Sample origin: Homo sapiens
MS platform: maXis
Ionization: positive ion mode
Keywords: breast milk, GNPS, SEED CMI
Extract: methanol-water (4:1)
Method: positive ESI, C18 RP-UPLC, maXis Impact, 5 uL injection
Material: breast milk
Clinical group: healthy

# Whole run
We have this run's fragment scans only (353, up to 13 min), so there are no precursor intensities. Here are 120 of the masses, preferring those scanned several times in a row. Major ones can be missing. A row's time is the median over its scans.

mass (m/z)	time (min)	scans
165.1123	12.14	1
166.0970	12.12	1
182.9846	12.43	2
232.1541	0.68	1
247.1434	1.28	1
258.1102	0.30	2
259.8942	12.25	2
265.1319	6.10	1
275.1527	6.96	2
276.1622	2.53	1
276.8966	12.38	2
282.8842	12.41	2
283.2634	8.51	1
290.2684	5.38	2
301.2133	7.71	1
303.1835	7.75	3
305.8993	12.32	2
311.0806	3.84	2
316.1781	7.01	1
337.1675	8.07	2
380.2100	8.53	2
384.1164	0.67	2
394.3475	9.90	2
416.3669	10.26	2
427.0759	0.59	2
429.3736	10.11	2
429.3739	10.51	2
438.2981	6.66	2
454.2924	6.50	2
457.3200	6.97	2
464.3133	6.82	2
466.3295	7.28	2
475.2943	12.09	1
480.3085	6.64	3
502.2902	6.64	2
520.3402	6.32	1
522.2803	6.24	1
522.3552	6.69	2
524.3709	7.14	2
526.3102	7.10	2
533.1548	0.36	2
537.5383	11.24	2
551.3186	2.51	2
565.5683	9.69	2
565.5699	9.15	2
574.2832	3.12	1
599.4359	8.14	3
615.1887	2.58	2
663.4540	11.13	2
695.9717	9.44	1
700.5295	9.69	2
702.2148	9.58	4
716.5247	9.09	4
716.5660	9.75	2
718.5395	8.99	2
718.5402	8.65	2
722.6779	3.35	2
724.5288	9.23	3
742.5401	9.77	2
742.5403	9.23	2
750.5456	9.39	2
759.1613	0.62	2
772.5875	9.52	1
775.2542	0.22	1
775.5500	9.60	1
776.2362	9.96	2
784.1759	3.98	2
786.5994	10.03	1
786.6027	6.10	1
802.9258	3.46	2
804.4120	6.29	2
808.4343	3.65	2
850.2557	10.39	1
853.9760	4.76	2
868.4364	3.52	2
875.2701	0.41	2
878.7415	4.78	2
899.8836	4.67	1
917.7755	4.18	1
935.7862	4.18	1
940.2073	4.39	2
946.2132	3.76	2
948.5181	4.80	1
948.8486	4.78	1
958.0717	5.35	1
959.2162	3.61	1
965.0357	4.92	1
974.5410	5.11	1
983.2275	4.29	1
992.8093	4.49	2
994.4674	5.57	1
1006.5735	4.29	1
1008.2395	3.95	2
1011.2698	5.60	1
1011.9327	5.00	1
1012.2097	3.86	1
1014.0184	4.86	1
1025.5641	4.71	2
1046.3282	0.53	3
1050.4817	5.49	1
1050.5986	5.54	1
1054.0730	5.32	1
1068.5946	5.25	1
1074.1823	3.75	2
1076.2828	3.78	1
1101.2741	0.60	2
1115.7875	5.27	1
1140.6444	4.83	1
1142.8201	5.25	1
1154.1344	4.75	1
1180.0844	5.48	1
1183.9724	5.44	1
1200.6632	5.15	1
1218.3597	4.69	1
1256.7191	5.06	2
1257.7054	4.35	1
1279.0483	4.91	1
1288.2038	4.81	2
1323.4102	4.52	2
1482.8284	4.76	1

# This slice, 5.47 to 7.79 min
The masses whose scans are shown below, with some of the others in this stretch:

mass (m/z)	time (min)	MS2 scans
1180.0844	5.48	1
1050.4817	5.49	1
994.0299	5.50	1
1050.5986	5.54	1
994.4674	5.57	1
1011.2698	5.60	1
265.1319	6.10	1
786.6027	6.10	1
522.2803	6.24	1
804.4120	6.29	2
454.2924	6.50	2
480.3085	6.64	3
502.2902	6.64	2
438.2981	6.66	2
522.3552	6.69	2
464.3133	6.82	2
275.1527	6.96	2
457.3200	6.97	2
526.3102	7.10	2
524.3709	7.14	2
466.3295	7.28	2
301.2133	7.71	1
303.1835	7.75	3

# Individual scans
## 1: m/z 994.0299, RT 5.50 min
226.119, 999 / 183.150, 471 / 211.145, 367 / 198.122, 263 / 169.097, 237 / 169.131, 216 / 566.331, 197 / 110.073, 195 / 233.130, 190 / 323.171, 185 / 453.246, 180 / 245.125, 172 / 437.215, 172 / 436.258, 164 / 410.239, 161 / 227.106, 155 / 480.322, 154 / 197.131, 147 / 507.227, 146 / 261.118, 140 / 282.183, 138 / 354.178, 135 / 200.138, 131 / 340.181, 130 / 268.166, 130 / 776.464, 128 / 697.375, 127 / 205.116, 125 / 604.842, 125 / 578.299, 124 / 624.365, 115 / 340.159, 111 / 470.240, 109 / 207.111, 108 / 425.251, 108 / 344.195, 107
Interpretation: Low-mass fragments fit 169.097 C8H13N2O2+.

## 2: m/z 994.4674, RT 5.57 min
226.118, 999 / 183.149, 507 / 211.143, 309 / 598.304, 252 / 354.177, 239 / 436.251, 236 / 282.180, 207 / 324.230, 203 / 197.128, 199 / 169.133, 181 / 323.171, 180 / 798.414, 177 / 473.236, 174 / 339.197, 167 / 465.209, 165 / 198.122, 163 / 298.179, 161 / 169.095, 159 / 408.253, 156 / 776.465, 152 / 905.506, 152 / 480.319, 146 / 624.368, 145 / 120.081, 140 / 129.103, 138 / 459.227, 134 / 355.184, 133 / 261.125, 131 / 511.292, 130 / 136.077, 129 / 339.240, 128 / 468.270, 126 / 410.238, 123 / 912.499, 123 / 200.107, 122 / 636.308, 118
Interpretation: Low-mass fragments fit 129.103 C6H13N2O+, 120.081 C8H10N+.

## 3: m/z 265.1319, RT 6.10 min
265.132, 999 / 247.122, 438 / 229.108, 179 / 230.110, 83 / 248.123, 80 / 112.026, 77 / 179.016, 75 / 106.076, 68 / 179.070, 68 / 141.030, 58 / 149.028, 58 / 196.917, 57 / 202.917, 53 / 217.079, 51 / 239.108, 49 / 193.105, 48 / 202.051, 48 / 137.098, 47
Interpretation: Best ion formula, uncertain: C17H17N2O+. This scan alone may not settle the call.

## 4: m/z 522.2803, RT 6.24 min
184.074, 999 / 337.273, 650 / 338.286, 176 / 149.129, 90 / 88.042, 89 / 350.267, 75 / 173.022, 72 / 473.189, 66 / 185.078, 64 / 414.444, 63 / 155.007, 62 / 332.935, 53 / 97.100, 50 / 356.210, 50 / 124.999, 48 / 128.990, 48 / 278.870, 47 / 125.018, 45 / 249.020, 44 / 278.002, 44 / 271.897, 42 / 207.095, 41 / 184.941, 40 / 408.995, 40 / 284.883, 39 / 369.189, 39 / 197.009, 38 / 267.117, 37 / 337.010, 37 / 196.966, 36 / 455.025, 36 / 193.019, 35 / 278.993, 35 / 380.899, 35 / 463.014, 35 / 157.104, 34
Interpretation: Best ion formula, uncertain: C24H45NO9P+. Class: Glycerophospholipids. This scan alone may not settle the call.
Fragment ions:
  97.100: C7H13+
  124.999: C2H6O4P+
  184.074: C5H15NO4P+
  337.273: C21H37O3+

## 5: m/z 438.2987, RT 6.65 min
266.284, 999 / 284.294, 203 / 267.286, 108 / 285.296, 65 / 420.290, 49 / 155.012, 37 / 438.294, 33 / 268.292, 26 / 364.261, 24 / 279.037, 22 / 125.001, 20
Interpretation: A weak lead: LPE O-16:1, C21H44NO6P, [M+H]+. This scan alone may not settle the call.
Fragment ions:
  266.284: C18H36N+
  284.294: C18H38NO+
  438.294: C21H45NO6P+ (precursor)

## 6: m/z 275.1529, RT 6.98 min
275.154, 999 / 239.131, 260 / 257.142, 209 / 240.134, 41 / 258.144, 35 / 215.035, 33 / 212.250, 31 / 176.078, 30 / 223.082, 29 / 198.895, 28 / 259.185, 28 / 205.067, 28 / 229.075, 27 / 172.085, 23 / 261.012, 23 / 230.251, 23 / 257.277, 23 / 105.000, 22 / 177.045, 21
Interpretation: Mass differences fit H2O to 257.142, 2 H2O to 239.131.

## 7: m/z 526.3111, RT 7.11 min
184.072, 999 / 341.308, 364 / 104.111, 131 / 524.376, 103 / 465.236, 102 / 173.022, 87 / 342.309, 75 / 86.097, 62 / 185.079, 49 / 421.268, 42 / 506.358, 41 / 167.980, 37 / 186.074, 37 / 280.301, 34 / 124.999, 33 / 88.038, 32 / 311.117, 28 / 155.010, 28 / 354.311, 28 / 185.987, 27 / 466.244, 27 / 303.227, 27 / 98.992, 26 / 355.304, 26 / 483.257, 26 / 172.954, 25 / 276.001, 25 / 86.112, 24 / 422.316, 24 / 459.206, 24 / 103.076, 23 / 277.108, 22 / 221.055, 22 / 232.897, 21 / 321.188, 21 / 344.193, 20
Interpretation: A weak lead: LPS 18:0, C24H48NO9P, [M+H]+. This scan alone may not settle the call.
Fragment ions:
  184.072: C5H15NO4P+

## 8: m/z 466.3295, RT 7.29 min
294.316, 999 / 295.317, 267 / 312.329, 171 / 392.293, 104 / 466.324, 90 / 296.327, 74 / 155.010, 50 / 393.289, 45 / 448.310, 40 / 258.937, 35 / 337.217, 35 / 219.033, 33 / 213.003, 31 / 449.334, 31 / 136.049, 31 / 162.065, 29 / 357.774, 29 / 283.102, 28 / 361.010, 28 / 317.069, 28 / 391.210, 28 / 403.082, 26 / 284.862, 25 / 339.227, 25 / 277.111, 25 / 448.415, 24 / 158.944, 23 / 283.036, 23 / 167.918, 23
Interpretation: Likely the lipid LPE O-18:1 (C23H48NO6P, [M+H]+). This scan alone may not settle the call.
Fragment ions:
  155.010: C3H8O5P+
  294.316: C20H40N+
  392.293: C20H43NO4P+ loss of C3H6O2
  466.324: C23H49NO6P+ (precursor)

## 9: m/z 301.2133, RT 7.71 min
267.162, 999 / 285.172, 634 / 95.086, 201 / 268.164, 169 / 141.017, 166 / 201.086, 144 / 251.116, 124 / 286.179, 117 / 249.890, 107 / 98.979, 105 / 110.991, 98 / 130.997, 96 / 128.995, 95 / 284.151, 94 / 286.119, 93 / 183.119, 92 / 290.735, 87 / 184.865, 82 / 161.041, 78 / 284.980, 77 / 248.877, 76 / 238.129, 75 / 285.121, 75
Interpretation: Best ion formula, uncertain: C18H30NaO2+. This scan alone may not settle the call. Much of the strong signal is not assigned to this ion.

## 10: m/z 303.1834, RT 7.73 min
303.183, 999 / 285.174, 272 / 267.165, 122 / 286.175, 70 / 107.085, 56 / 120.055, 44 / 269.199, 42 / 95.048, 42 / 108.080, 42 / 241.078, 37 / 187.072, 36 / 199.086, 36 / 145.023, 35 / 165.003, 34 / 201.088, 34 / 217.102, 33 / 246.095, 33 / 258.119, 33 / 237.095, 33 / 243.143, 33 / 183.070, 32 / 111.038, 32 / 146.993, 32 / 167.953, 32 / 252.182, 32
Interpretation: Mass differences fit H2O to 285.174. Low-mass fragments fit 108.080 C7H10N+, 107.085 C8H11+.

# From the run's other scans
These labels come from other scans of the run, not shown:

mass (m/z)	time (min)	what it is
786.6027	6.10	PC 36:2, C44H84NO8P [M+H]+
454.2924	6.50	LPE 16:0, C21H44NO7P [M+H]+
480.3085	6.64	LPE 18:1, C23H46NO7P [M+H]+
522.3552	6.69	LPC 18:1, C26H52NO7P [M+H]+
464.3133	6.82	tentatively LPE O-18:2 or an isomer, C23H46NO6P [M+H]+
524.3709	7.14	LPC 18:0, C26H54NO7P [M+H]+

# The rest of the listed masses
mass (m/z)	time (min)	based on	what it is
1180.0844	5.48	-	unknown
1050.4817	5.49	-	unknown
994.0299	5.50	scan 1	unknown
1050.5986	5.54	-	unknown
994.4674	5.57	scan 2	unknown
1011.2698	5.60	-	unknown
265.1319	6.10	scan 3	tentatively C17H17N2O+
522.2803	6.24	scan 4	tentatively C24H45NO9P+
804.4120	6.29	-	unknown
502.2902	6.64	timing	probably [M+Na]+ of the molecule that gives 480.3085 (LPE 18:1)
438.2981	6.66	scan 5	tentatively LPE O-16:1, C21H44NO6P [M+H]+
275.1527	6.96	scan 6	unknown
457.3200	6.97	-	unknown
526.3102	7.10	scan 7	tentatively LPS 18:0, C24H48NO9P [M+H]+
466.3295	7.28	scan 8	likely LPE O-18:1, C23H48NO6P [M+H]+
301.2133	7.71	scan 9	tentatively C18H30NaO2+ (the spectrum may be mixed)
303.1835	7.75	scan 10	unknown

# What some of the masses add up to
- At 6.64 min, 2 masses probably come from one molecule, LPE 18:1 (C23H46NO7P): 480.3085 [M+H]+ and 502.2902 [M+Na]+.